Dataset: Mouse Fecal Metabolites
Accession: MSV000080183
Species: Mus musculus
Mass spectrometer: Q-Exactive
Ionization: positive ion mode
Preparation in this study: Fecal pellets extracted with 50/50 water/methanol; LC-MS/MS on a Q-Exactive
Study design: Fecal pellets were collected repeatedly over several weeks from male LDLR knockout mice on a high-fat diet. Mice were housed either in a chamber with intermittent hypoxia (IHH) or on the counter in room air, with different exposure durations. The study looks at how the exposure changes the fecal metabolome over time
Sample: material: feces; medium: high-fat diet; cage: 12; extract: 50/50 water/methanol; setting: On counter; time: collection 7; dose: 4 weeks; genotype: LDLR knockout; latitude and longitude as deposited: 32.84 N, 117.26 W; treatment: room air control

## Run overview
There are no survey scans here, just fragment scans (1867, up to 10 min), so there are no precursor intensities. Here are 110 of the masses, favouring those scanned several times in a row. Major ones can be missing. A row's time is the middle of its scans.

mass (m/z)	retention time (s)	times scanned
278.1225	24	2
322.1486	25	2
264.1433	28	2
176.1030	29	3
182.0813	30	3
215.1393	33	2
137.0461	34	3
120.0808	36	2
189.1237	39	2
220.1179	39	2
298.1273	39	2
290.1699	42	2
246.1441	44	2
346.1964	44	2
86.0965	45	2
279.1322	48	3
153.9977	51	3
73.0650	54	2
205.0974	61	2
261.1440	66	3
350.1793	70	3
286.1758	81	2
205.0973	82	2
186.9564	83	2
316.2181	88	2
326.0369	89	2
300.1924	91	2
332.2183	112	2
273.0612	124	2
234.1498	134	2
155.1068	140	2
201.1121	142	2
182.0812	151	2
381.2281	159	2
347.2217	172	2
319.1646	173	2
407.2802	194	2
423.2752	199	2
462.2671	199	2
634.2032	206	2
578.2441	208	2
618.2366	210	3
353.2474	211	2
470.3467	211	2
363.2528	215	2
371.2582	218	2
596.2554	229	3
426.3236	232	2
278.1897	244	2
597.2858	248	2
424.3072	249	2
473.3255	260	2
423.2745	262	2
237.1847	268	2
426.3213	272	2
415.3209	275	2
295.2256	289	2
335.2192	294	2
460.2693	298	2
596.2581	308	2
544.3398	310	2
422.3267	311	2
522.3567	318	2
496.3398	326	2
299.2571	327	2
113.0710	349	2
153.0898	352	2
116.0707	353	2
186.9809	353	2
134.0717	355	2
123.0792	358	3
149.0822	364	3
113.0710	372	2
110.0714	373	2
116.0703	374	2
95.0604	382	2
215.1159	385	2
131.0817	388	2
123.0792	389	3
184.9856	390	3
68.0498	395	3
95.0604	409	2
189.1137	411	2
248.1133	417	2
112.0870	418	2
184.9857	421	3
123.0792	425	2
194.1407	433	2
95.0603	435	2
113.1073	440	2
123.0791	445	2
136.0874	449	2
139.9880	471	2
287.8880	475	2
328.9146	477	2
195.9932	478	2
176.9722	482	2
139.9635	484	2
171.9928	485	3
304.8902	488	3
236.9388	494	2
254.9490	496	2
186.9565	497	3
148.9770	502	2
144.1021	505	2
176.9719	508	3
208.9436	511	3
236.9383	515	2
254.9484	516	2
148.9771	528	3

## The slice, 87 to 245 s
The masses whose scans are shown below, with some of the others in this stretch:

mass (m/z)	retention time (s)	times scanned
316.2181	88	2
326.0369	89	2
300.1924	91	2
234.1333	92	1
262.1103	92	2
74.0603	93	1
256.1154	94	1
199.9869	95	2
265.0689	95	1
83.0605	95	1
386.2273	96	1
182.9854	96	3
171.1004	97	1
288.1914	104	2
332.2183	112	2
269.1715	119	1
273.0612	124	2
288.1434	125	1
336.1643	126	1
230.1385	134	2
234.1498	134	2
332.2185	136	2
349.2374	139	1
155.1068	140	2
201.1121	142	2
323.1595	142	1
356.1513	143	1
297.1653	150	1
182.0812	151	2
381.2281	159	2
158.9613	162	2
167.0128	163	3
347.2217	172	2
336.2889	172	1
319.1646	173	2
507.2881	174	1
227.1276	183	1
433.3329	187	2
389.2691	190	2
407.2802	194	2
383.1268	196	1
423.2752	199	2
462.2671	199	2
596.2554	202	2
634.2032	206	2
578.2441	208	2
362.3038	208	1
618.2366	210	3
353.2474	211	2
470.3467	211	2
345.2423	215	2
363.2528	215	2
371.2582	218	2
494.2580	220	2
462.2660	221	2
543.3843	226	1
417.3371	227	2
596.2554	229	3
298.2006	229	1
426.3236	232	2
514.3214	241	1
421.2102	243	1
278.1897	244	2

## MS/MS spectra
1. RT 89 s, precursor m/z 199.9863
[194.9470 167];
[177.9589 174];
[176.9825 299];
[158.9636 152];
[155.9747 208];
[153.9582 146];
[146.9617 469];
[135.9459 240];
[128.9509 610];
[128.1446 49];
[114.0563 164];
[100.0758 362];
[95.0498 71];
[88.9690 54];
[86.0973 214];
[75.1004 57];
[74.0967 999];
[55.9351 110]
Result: Reads as inorganic or metal-containing ion. This scan alone may not settle the call. Estimated probability 0.67.

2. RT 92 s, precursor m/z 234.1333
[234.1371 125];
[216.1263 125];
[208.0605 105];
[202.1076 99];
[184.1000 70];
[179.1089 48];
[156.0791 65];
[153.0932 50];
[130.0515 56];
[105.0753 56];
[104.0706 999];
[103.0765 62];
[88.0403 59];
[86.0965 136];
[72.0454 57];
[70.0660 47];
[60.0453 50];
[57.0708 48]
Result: [M+H]+ of C10H19NO5; best candidate, uncertain: Methyl pantothenate, COC(=O)CCNC(=O)C(O)C(C)(C)CO. Estimated probability 0.54. Class: Carboxylic acids and derivatives.
Ranked candidates for C10H19NO5 [M+H]+:
  0.54 Methyl pantothenate, COC(=O)CCNC(=O)C(O)C(C)(C)CO
  0.03 CC(CC(=O)O)NC(=O)C(O)C(C)(C)CO
  0.43 not listed
Peaks:
  57.0708 = C4H9+
  60.0453 = C2H6NO+
  70.0660 = C4H8N+
  72.0454 = C3H6NO+
  86.0965 = C5H12N+
  88.0403 = C3H6NO2+
  104.0706 = C4H10NO2+
  202.1076 = C9H16NO4+

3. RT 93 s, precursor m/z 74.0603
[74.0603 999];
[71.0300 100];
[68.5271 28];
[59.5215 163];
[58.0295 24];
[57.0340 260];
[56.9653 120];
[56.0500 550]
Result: Ion formula C3H8NO+; adduct and structure open. Possibly formed in the source. Estimated probability 1.00.
Peaks:
  56.0500 = C3H6N+
  57.0340 = C3H5O+
  58.0295 = C2H4NO+
  74.0603 = C3H8NO+ (precursor)

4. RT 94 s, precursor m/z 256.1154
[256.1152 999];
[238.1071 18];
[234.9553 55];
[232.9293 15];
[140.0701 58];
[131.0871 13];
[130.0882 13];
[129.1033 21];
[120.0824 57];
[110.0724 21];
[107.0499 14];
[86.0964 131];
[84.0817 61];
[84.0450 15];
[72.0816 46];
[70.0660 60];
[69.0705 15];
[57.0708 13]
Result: Elutes with scan 2, and the two masses fit one molecule, C10H19NO5, as [M+H]+ there and [M+Na]+ here. That would make the ion C10H19NNaO5+.
Ranked candidates for C10H19NO5 [M+Na]+:
  0.29 Hopantenic acid, CC(C)(CO)C(O)C(=O)NCCCC(=O)O
  0.71 not listed
Peaks:
  57.0708 = C4H9+
  69.0705 = C5H9+
  70.0660 = C4H8N+
  72.0816 = C4H10N+
  84.0450 = C4H6NO+
  84.0817 = C5H10N+
  86.0964 = C5H12N+
  107.0499 = C7H7O+
  140.0701 = C7H10NO2+
  256.1152 = C10H19NNaO5+ (precursor)

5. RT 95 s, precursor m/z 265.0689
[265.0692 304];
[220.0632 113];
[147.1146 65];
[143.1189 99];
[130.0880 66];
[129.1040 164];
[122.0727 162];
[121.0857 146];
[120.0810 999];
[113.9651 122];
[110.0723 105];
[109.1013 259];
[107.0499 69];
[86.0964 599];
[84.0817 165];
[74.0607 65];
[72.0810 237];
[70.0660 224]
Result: Small ions: 109.1013 C8H13+, 107.0499 C7H7O+, 86.0964 C5H12N+, 84.0817 C5H10N+, 74.0607 C3H8NO+, 72.0810 C4H10N+, 70.0660 C4H8N+. Possible markers: 86.0964 (leucine or isoleucine immonium), 84.0817 (lysine or pipecolate immonium), 70.0660 (proline immonium).

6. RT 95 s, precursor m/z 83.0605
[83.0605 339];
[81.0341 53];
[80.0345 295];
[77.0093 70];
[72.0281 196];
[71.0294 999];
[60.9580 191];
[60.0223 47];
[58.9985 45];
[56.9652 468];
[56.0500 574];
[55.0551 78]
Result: Ion formula probably C4H7N2+. This spectrum alone may not be enough to confirm it. Some main peaks are unassigned, so the spectrum may be mixed.

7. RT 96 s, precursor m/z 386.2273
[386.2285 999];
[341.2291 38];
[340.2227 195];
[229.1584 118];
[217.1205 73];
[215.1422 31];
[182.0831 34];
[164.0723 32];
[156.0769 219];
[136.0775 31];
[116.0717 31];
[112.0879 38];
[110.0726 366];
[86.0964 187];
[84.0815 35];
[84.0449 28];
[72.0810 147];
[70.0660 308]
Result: Ion C18H32N3O6+, likely [M+H]+ of C18H31N3O6; structure open. Estimated probability 0.83.
Peaks:
  70.0660 = C4H8N+
  72.0810 = C4H10N+
  84.0449 = C4H6NO+
  84.0815 = C5H10N+
  86.0964 = C5H12N+
  156.0769 = C6H10N3O2+
  215.1422 = C15H19O+
  229.1584 = C16H21O+
  340.2227 = C17H30N3O4+
  341.2291 = C17H31N3O4+•
  386.2285 = C18H32N3O6+ (precursor)

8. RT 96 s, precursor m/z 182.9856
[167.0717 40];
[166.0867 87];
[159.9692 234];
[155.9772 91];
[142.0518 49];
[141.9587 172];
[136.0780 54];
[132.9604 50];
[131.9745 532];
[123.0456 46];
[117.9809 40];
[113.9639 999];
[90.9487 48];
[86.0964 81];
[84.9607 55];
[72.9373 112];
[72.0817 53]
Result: Reads as inorganic or metal-containing ion. Estimated probability 0.80.

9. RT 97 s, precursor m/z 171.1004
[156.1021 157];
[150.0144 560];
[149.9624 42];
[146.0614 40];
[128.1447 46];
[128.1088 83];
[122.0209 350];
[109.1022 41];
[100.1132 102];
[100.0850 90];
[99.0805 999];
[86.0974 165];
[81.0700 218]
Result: Small ions: 81.0700 C6H9+.

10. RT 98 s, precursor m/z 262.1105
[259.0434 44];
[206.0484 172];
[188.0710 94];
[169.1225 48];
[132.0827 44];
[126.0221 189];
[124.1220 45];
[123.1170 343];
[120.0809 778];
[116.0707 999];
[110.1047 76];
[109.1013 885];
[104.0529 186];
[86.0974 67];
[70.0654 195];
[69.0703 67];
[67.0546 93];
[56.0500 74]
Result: Ion formula probably C11H20NO4S+. This scan alone may not settle the call. Estimated probability 0.71.
Peaks:
  56.0500 = C3H6N+
  67.0546 = C5H7+
  69.0703 = C5H9+
  70.0654 = C4H8N+
  86.0974 = C5H12N+
  104.0529 = C4H10NS+
  109.1013 = C8H13+
  116.0707 = C5H10NO2+
  120.0809 = C8H10N+
  123.1170 = C9H15+
  126.0221 = C2H8NO3S+
  169.1225 = C10H17O2+
  206.0484 = C7H12NO4S+

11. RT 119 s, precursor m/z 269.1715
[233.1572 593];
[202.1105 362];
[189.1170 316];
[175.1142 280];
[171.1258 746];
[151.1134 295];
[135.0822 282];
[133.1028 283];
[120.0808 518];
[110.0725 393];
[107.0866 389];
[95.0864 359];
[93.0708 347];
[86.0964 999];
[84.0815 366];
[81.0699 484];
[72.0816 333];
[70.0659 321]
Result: Small ions: 86.0964 C5H12N+, 72.0816 C4H10N+. Possible markers: 86.0964 (leucine or isoleucine immonium).

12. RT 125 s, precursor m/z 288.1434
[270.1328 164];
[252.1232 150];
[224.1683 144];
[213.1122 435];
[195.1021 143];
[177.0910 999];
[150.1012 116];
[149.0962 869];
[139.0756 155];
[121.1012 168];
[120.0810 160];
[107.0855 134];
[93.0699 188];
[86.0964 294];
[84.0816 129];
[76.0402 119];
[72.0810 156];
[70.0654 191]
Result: Ion formula probably C13H22NO6+. Estimated probability 0.74.
Peaks:
  70.0654 = C4H8N+
  72.0810 = C4H10N+
  76.0402 = C2H6NO2+
  84.0816 = C5H10N+
  86.0964 = C5H12N+
  93.0699 = C7H9+
  107.0855 = C8H11+
  120.0810 = C8H10N+
  121.1012 = C9H13+
  139.0756 = C8H11O2+
  149.0962 = C10H13O+
  177.0910 = C11H13O2+
  195.1021 = C11H15O3+
  213.1122 = C11H17O4+
  252.1232 = C13H18NO4+
  270.1328 = C13H20NO5+

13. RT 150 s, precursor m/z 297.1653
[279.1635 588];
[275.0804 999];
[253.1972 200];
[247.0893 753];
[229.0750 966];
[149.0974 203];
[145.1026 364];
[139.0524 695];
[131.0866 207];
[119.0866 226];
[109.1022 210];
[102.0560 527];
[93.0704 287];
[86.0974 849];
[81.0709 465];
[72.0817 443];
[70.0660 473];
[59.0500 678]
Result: Small ions: 131.0866 C10H11+, 109.1022 C8H13+, 93.0704 C7H9+, 86.0974 C5H12N+, 81.0709 C6H9+, 72.0817 C4H10N+, 70.0660 C4H8N+, 59.0500 C3H7O+. Possible markers: 86.0974 (leucine or isoleucine immonium), 70.0660 (proline immonium).

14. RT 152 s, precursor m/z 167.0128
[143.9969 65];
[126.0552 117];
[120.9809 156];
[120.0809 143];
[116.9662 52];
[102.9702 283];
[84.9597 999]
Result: Probably not a sample metabolite as such: calcium adduct ion, CaC5H7N2O2+. Estimated probability 0.86.

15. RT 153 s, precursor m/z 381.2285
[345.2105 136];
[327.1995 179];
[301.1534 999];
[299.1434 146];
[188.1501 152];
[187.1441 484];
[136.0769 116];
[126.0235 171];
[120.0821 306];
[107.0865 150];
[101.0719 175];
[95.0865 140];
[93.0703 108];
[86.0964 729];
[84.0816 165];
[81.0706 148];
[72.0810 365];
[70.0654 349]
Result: Small ions: 107.0865 C8H11+, 101.0719 C4H9N2O+, 95.0865 C7H11+, 93.0703 C7H9+, 86.0964 C5H12N+, 84.0816 C5H10N+, 81.0706 C6H9+, 72.0810 C4H10N+, 70.0654 C4H8N+. Possible markers: 86.0964 (leucine or isoleucine immonium), 84.0816 (lysine or pipecolate immonium), 70.0654 (proline immonium).

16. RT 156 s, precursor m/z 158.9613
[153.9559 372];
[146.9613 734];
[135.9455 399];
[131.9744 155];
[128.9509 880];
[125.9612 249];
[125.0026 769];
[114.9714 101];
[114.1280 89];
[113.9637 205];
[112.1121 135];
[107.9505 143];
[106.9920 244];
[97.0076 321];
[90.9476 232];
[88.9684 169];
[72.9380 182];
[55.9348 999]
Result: Reads as salt cluster ion. Estimated probability 0.80.

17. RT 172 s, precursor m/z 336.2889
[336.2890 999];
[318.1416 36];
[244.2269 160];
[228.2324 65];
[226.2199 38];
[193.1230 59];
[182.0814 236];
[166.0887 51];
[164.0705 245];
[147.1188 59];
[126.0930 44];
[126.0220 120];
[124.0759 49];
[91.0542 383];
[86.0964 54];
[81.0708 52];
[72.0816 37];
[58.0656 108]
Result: Ion formula C21H38NO2+; adduct and structure open. Estimated probability 0.92.
Peaks:
  58.0656 = C3H8N+
  72.0816 = C4H10N+
  81.0708 = C6H9+
  86.0964 = C5H12N+
  91.0542 = C7H7+
  124.0759 = C7H10NO+
  193.1230 = C12H17O2+
  228.2324 = C14H30NO+
  244.2269 = C14H30NO2+
  336.2890 = C21H38NO2+ (precursor)

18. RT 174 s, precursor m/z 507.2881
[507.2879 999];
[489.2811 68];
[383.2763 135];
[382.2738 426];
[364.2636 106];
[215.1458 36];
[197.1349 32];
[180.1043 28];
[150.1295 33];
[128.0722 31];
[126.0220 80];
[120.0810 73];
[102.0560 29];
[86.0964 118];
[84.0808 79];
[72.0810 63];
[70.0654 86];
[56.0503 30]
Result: Ion formula C27H43N2O5S+; adduct and structure open. This ion alone may not settle the call. Estimated probability 0.94.
Peaks:
  56.0503 = C3H6N+
  70.0654 = C4H8N+
  72.0810 = C4H10N+
  84.0808 = C5H10N+
  86.0964 = C5H12N+
  102.0560 = C4H8NO2+
  120.0810 = C8H10N+
  126.0220 = C2H8NO3S+
  180.1043 = C7H18NO2S+
  197.1349 = C12H21S+
  215.1458 = C12H23OS+
  364.2636 = C25H34NO+
  382.2738 = C25H36NO2+
  489.2811 = C27H41N2O4S+
  507.2879 = C27H43N2O5S+ (precursor)

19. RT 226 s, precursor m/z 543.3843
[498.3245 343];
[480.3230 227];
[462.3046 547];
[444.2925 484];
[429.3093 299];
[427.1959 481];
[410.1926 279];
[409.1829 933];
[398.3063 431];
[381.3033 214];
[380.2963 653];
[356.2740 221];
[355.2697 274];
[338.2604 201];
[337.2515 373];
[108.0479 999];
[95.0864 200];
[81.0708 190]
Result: Small ions: 95.0864 C7H11+, 81.0708 C6H9+.

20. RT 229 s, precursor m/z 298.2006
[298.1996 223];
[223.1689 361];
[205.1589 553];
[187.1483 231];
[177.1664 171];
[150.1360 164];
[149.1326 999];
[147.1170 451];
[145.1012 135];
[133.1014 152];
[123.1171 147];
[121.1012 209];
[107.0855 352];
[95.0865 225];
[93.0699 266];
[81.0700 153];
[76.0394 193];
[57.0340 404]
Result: Ion formula C16H28NO4+; adduct and structure open. Estimated probability 1.00.
Peaks:
  57.0340 = C3H5O+
  76.0394 = C2H6NO2+
  81.0700 = C6H9+
  93.0699 = C7H9+
  95.0865 = C7H11+
  107.0855 = C8H11+
  121.1012 = C9H13+
  123.1171 = C9H15+
  133.1014 = C10H13+
  145.1012 = C11H13+
  147.1170 = C11H15+
  149.1326 = C11H17+
  187.1483 = C14H19+
  205.1589 = C14H21O+
  223.1689 = C14H23O2+
  298.1996 = C16H28NO4+ (precursor)

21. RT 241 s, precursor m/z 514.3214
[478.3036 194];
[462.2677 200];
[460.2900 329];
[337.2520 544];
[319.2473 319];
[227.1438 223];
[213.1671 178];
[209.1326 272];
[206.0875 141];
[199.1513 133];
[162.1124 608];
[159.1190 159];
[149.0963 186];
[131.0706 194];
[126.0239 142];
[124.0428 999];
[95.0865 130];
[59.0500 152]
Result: Ion formula probably C27H48NO6S+. Estimated probability 0.66.
Ranked candidates for C27H47NO6S [M+H]+:
  0.12 CC(CCC(=O)NCCS(C)(=O)=O)C1CCC2C3C(O)C(O)C4CC(O)CCC4(C)C3CCC12C (in silico)
  0.88 not listed
Peaks:
  59.0500 = C3H7O+
  95.0865 = C7H11+
  124.0428 = C3H10NO2S+
  131.0706 = C6H11O3+
  149.0963 = C10H13O+
  162.1124 = C7H16NO3+
  199.1513 = C12H23S+
  209.1326 = C16H17+
  213.1671 = C13H25S+
  227.1438 = C16H19O+
  337.2520 = C24H33O+
  460.2900 = C27H42NO3S+
  462.2677 = C26H40NO4S+

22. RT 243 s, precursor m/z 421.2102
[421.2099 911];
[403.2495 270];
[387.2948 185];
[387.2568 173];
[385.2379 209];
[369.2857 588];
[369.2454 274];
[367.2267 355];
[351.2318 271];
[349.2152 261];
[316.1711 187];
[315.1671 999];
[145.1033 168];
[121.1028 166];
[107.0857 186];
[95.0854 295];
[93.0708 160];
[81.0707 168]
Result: Ion formula probably C23H30N2NaO4+. This ion alone may not settle the call. Some main peaks are unassigned, so the spectrum may be mixed.

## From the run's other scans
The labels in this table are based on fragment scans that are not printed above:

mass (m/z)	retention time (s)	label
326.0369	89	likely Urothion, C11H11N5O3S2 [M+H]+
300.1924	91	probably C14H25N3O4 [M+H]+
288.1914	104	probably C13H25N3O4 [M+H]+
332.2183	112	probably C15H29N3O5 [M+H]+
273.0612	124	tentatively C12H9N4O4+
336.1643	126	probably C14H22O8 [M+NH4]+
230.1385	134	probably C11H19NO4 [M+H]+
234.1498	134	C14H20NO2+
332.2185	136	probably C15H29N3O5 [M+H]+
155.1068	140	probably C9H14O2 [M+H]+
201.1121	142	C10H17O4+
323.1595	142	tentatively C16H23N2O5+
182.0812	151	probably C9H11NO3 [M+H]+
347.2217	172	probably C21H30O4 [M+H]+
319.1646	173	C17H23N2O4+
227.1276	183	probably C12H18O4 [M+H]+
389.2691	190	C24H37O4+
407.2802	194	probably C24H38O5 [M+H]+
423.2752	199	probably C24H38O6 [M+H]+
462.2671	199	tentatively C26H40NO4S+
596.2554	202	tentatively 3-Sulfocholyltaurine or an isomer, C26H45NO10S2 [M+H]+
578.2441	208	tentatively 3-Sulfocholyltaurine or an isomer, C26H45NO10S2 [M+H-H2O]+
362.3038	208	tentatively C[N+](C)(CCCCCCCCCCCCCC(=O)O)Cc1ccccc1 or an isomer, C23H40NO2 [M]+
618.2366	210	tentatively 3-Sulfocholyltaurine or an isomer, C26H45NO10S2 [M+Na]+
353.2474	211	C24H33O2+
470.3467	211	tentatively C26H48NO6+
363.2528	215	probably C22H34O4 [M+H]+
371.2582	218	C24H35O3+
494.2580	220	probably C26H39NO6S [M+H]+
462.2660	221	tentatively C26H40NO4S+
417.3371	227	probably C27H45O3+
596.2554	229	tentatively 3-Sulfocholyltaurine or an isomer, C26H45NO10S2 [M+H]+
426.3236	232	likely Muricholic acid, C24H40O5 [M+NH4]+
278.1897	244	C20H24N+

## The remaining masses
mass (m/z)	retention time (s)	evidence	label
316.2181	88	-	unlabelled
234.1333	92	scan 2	tentatively Methyl pantothenate, C10H19NO5 [M+H]+
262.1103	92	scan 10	tentatively C11H20NO4S+
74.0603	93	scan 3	C3H8NO+
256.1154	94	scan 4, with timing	probably [M+Na]+ of the molecule that gives 234.1333 (tentatively Methyl pantothenate)
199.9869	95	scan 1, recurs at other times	probably an inorganic or metal-containing ion (perhaps background, or a peak's tail)
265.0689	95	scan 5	unlabelled
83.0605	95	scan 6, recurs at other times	tentatively C4H7N2+ (the spectrum may be mixed) (perhaps background, or a peak's tail)
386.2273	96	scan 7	probably C18H31N3O6 [M+H]+
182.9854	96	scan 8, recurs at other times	probably an inorganic or metal-containing ion (perhaps background, or a peak's tail)
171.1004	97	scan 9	unlabelled
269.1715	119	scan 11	unlabelled
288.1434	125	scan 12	tentatively C13H22NO6+
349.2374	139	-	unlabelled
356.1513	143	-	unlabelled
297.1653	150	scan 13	unlabelled
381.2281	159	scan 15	unlabelled
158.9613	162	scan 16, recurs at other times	probably a salt cluster ion (perhaps background, or a peak's tail)
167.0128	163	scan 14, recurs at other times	probably a calcium adduct ion (perhaps background, or a peak's tail)
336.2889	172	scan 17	C21H38NO2+
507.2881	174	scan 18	probably C27H43N2O5S+
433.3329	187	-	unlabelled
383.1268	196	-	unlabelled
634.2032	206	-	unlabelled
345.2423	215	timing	probably [M+H-H2O]+ of the molecule that gives 363.2528 (C22H34O4)
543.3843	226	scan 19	unlabelled
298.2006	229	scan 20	C16H28NO4+
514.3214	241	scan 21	tentatively C27H48NO6S+
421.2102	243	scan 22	tentatively C23H30N2NaO4+ (the spectrum may be mixed)

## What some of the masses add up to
- At 92 s, 2 masses probably come from one molecule, tentatively Methyl pantothenate (C10H19NO5): 234.1333 [M+H]+ and 256.1154 [M+Na]+.
- At 215 s, 2 masses probably come from one molecule, C22H34O4: 363.2528 [M+H]+ and 345.2423 [M+H-H2O]+.